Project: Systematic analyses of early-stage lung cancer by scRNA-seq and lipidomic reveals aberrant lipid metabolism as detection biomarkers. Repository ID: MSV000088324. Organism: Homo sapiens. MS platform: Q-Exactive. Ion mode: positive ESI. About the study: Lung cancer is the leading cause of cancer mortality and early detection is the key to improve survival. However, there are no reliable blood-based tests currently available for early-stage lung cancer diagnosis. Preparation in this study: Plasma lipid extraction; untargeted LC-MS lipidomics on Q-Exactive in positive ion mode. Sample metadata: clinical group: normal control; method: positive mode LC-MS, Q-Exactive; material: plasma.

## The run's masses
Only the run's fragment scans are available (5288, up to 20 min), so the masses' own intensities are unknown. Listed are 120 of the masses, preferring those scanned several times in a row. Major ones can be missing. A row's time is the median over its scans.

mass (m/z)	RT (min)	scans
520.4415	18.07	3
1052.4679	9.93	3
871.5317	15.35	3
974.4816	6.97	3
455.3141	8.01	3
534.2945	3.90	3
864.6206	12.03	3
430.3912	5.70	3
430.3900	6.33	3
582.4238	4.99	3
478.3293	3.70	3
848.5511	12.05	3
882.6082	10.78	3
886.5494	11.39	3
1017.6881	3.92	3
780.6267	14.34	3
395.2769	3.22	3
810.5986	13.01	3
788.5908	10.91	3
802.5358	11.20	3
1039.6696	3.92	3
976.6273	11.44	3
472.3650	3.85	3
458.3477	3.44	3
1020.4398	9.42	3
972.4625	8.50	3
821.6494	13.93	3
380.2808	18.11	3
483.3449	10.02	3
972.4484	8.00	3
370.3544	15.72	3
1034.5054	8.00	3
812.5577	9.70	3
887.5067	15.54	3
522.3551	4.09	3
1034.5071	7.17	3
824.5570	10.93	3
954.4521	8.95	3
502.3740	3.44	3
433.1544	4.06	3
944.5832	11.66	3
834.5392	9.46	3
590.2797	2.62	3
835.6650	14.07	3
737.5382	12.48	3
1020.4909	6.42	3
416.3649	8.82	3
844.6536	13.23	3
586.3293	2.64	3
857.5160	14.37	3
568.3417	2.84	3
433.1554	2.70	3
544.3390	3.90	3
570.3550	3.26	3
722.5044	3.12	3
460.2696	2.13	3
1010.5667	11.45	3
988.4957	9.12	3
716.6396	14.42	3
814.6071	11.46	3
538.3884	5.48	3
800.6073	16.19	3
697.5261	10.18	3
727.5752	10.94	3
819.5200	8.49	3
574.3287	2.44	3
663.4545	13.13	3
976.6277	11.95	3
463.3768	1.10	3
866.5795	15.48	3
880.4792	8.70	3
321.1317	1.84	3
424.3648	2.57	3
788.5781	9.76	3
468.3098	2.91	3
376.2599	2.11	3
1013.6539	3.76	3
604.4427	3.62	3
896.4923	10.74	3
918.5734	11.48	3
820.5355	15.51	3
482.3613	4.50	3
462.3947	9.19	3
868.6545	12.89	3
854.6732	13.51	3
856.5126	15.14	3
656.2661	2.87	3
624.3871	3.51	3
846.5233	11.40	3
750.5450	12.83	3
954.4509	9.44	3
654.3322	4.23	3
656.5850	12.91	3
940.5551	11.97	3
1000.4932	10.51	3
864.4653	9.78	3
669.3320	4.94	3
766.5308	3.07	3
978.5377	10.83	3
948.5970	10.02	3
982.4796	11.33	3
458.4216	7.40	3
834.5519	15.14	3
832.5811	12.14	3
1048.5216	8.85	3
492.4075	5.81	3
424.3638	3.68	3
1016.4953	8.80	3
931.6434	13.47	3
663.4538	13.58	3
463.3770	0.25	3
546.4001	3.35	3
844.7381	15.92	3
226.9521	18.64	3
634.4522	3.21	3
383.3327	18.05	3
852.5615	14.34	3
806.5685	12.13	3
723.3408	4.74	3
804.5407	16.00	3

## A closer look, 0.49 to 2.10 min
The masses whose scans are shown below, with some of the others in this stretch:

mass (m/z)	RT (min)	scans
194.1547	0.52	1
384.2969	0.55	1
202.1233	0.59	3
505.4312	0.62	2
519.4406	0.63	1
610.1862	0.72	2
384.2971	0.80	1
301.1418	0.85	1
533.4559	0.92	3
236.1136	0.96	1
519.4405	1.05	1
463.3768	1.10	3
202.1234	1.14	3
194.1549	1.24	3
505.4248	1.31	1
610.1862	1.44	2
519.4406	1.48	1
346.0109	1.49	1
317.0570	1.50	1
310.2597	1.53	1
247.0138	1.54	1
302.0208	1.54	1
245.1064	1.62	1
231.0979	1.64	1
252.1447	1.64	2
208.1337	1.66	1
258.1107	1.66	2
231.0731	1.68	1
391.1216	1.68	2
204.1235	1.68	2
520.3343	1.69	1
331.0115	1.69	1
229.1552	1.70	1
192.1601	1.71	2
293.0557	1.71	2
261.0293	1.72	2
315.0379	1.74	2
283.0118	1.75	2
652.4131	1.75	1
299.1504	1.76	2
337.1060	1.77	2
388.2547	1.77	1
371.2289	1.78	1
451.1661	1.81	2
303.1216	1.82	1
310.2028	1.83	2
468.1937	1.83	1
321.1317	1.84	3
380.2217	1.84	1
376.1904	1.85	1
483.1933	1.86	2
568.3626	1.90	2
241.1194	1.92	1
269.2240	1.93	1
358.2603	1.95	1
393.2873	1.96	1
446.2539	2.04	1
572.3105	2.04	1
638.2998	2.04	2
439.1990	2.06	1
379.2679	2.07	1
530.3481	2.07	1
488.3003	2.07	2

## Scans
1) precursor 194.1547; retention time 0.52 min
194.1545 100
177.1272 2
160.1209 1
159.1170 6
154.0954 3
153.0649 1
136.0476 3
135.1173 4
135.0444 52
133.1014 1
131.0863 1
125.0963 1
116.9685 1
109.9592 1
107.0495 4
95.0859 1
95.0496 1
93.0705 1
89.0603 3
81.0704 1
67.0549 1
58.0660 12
Ion C12H20NO+, likely [M+H]+ of C12H19NO; structure open.

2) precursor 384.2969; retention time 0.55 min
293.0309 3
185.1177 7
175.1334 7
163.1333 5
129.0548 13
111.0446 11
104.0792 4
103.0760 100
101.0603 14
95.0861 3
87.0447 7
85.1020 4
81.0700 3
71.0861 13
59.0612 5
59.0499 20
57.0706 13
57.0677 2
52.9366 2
Ion formula probably C18H42NO7+. (p = 0.53).
Peak assignments:
57.0706 C4H9+
59.0499 C3H7O+
71.0861 C5H11+
87.0447 C4H7O2+
101.0603 C5H9O2+
103.0760 C5H11O2+
111.0446 C6H7O2+
129.0548 C6H9O3+
163.1333 C8H19O3+
175.1334 C9H19O3+
185.1177 C10H17O3+
Possible structures for C18H38O7 [M+NH4]+ (probability):
COCCOCC(COCCOC)(COCCOC)COC(C)(C)C: 0.04
CCCCOCCOCCOCOCOCCOCCOCCCC (in silico): 0.04
CCCCCOCCOCCOCCOCCOCCOCCOC: 0.04
not listed: 0.88

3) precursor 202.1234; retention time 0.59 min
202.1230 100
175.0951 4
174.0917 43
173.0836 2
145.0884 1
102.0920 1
[M+H]+ of C13H15NO; best candidate, uncertain: 6-ethoxy-2,4-dimethylquinoline, CCOc1ccc2nc(C)cc(C)c2c1. (p = 0.67).
Peak assignments:
174.0917 C11H12NO+ (loss of C2H4)
202.1230 precursor
Possible structures for C13H15NO [M+H]+ (probability):
6-ethoxy-2,4-dimethylquinoline, CCOc1ccc2nc(C)cc(C)c2c1: 0.67
not listed: 0.33

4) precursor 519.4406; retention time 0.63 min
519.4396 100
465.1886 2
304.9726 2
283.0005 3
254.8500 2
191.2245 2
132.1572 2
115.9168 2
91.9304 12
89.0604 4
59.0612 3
Composition C31H60NaO4+; not identified further. This ion alone may not settle the call.

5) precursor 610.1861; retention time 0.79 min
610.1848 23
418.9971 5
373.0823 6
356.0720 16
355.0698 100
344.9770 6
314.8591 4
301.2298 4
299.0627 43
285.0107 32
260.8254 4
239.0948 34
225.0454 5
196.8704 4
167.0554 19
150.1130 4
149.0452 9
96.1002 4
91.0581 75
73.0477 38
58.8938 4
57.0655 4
Reads as siloxane background ion. (p = 0.95)

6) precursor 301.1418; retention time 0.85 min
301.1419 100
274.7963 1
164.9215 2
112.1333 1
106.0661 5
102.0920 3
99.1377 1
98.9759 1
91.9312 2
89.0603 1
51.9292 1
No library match. No confident formula. Fragments with one fitting formula: 106.0661 C7H8N+, 89.0603 C4H9O2+.

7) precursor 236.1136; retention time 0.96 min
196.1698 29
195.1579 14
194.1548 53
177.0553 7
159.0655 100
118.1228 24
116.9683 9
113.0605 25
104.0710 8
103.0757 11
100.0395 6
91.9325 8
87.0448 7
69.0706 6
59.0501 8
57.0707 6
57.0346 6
Ion formula probably C9H18NO6+. (p = 0.72).
Peak assignments:
57.0346 C3H5O+
57.0707 C4H9+
59.0501 C3H7O+
69.0706 C5H9+
87.0448 C4H7O2+
103.0757 C5H11O2+
113.0605 C6H9O2+
159.0655 C7H11O4+ (loss of C2H7NO2)

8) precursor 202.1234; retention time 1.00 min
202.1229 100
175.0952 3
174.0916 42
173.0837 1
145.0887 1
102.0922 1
[M+H]+ of C13H15NO; best candidate, uncertain: 6-ethoxy-2,4-dimethylquinoline, CCOc1ccc2nc(C)cc(C)c2c1. (p = 0.67).
Peak assignments:
174.0916 C11H12NO+ (loss of C2H4)
202.1229 precursor
Possible structures for C13H15NO [M+H]+ (probability):
6-ethoxy-2,4-dimethylquinoline, CCOc1ccc2nc(C)cc(C)c2c1: 0.67
not listed: 0.33

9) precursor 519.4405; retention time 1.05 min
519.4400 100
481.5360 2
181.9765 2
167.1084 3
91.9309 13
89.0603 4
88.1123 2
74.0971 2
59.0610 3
Ion formula probably C31H60NaO4+. This ion alone may not settle the call.

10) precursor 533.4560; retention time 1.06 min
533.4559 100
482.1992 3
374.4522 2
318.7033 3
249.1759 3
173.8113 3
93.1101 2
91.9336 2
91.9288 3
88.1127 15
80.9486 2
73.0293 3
Composition C32H62NaO4+; not identified further. This ion alone may not settle the call.

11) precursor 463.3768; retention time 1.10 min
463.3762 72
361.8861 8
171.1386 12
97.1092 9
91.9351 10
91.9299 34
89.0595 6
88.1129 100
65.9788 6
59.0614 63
Composition C27H52NaO4+; not identified further. This ion alone may not settle the call. Some main peaks are unassigned, so the spectrum may be mixed.

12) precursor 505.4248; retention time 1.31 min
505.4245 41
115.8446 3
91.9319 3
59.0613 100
Composition C30H58NaO4+; not identified further. This ion alone may not settle the call. Some main peaks are unassigned, so the spectrum may be mixed.

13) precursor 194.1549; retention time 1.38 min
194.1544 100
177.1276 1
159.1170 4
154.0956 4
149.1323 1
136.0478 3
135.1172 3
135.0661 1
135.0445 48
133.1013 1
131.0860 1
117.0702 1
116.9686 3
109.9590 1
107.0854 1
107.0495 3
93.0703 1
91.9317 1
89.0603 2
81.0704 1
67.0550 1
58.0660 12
Ion C12H20NO+, likely [M+H]+ of C12H19NO; structure open.

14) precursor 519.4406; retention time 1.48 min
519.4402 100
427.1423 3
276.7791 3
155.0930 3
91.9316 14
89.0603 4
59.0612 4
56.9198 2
Ion formula probably C31H60NaO4+. This ion alone may not settle the call.

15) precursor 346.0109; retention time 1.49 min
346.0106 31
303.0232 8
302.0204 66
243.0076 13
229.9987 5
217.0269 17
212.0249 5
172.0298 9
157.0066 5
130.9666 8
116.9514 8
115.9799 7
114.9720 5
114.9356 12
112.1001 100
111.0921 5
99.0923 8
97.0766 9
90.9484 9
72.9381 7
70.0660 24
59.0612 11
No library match. No confident formula. Fragments with one fitting formula: 99.0923 C5H11N2+, 97.0766 C5H9N2+, 70.0660 C4H8N+, 59.0612 C2H7N2+.

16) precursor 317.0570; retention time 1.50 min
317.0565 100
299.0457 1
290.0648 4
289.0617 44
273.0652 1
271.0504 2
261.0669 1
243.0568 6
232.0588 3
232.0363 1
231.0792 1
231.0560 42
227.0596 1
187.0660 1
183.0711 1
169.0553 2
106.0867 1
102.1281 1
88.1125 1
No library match. Formula candidates: C13H14N2NaO4S+, score 0.21. Losses from the precursor: C2H2O3 to 243.0568, C3H2O3 to 231.0560.

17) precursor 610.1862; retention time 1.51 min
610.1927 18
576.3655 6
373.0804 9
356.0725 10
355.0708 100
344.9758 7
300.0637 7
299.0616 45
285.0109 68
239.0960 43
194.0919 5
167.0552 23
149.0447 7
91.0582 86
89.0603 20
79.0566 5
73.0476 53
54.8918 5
Reads as siloxane background ion. (p = 0.95)

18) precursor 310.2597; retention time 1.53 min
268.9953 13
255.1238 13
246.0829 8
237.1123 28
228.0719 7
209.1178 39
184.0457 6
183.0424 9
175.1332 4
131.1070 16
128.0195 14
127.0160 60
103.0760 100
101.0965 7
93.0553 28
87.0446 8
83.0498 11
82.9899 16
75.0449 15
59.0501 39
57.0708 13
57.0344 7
Ion C15H36NO5+, likely [M+NH4]+ of C15H32O5; structure open. This scan alone may not settle the call. (p = 0.91).
Peak assignments:
57.0344 C3H5O+
57.0708 C4H9+
59.0501 C3H7O+
75.0449 C3H7O2+
83.0498 C5H7O+
87.0446 C4H7O2+
93.0553 C3H9O3+
101.0965 C6H13O+
103.0760 C5H11O2+
131.1070 C7H15O2+
Possible structures for C15H32O5 [M+NH4]+ (probability):
CCCCOCCOCCOCOCCOCCCC (in silico): 0.17
not listed: 0.83

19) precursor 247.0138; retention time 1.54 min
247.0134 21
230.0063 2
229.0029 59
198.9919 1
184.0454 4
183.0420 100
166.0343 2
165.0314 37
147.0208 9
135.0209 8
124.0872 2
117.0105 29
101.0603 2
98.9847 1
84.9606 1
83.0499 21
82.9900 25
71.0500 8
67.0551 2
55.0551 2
Ion C5H13O7P2+, likely [M+H]+ of C5H12O7P2; structure open. (p = 0.90).
Peak assignments:
71.0500 C4H7O+
82.9900 H4O3P+
83.0499 C5H7O+
135.0209 C4H8O3P+
147.0208 C5H8O3P+
165.0314 C5H10O4P+ (loss of H3O3P)
229.0029 C5H11O6P2+ (loss of H2O)
247.0134 precursor

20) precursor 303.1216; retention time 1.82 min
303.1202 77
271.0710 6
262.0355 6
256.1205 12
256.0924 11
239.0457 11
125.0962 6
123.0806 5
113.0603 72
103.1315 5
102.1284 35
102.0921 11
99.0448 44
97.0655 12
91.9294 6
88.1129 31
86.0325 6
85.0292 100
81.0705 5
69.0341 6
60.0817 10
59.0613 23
Composition C15H20NaO5+; not identified further. This ion alone may not settle the call. (p = 0.93).
Peak assignments:
69.0341 C4H5O+
81.0705 C6H9+
85.0292 C4H5O2+
97.0655 C6H9O+
99.0448 C5H7O2+
113.0603 C6H9O2+
123.0806 C8H11O+
125.0962 C8H13O+
303.1202 precursor

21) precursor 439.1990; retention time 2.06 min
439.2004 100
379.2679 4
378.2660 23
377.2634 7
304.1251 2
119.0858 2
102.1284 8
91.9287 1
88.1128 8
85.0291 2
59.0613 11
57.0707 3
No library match. No confident formula. Fragments with one fitting formula: 102.1284 C6H16N+, 88.1128 C5H14N+, 85.0291 C4H5O2+, 59.0613 C2H7N2+, 57.0707 C4H9+.

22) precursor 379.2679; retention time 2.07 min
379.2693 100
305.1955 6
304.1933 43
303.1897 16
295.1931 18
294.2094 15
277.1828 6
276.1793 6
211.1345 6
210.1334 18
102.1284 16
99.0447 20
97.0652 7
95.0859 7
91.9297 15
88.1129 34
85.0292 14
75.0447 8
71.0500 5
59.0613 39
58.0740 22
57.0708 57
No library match. No confident formula. Fragments with one fitting formula: 102.1284 C6H16N+, 95.0859 C7H11+, 88.1129 C5H14N+, 85.0292 C4H5O2+, 75.0447 C3H7O2+, 59.0613 C2H7N2+, 57.0708 C4H9+.

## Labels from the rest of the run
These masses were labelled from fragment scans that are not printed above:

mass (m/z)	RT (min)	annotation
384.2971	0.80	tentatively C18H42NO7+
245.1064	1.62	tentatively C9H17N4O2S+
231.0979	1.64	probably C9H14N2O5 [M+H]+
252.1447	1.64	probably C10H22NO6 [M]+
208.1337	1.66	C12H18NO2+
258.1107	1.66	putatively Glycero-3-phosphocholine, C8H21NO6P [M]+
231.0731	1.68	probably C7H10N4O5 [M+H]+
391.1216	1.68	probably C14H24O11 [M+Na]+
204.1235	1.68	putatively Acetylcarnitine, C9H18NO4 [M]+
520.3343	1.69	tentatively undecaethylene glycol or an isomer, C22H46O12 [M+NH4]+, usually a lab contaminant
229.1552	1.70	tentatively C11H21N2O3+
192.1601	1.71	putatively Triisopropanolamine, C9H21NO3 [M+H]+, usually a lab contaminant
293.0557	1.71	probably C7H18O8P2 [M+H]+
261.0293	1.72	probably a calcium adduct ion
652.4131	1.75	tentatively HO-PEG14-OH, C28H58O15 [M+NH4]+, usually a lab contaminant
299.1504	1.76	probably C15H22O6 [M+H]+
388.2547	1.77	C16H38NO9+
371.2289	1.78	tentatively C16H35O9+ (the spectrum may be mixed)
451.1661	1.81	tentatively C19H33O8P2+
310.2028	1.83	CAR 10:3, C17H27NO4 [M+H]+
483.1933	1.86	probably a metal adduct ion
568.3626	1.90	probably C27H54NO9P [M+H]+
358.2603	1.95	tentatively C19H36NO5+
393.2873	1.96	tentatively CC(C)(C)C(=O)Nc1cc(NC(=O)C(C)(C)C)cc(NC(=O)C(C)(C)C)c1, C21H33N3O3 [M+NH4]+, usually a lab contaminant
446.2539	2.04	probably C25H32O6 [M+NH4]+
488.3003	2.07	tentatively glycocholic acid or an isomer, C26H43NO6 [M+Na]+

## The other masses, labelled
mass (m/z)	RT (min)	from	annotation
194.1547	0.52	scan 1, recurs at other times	probably C12H19NO [M+H]+ (perhaps background, or a peak's tail)
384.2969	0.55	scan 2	tentatively C18H42NO7+
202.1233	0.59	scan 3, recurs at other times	tentatively 6-ethoxy-2,4-dimethylquinoline, C13H15NO [M+H]+ (perhaps background, or a peak's tail)
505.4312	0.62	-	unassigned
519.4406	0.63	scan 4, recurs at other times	probably C31H60NaO4+ (perhaps background, or a peak's tail)
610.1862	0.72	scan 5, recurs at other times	probably a siloxane background ion (perhaps background, or a peak's tail)
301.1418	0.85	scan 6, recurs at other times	unassigned (perhaps background, or a peak's tail)
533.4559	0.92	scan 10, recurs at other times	probably C32H62NaO4+ (perhaps background, or a peak's tail)
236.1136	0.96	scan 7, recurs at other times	tentatively C9H18NO6+ (perhaps background, or a peak's tail)
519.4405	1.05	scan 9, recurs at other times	tentatively C31H60NaO4+ (perhaps background, or a peak's tail)
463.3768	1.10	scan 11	probably C27H52NaO4+ (the spectrum may be mixed)
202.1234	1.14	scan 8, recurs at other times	tentatively 6-ethoxy-2,4-dimethylquinoline, C13H15NO [M+H]+ (perhaps background, or a peak's tail)
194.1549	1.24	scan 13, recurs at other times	probably C12H19NO [M+H]+ (perhaps background, or a peak's tail)
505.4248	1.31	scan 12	probably C30H58NaO4+ (the spectrum may be mixed)
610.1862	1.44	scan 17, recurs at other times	probably a siloxane background ion (perhaps background, or a peak's tail)
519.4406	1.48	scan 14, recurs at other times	tentatively C31H60NaO4+ (perhaps background, or a peak's tail)
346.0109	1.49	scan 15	unassigned
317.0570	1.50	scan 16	unassigned
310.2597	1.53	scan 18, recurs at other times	probably C15H32O5 [M+NH4]+ (perhaps background, or a peak's tail)
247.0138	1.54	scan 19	probably C5H12O7P2 [M+H]+
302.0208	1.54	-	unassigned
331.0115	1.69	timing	probably [M+K]+ of the molecule that gives 293.0557 (C7H18O8P2)
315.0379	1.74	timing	probably [M+Na]+ of the molecule that gives 293.0557 (C7H18O8P2)
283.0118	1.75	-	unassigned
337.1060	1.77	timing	probably [M+K]+ of the molecule that gives 299.1504 (C15H22O6)
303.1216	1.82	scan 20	probably C15H20NaO5+
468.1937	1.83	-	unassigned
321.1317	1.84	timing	probably [M+Na]+ of the molecule that gives 299.1504 (C15H22O6)
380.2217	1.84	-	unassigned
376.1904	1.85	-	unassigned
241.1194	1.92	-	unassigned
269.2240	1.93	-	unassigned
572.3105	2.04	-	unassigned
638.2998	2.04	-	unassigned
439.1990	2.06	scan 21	unassigned
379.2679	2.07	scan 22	unassigned
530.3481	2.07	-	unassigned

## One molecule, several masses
- At 1.71 min, 3 masses probably come from one molecule, C7H18O8P2: 293.0557 [M+H]+, 315.0379 [M+Na]+ and 331.0115 [M+K]+.
- At 1.76 min, 3 masses probably come from one molecule, C15H22O6: 299.1504 [M+H]+, 321.1317 [M+Na]+ and 337.1060 [M+K]+.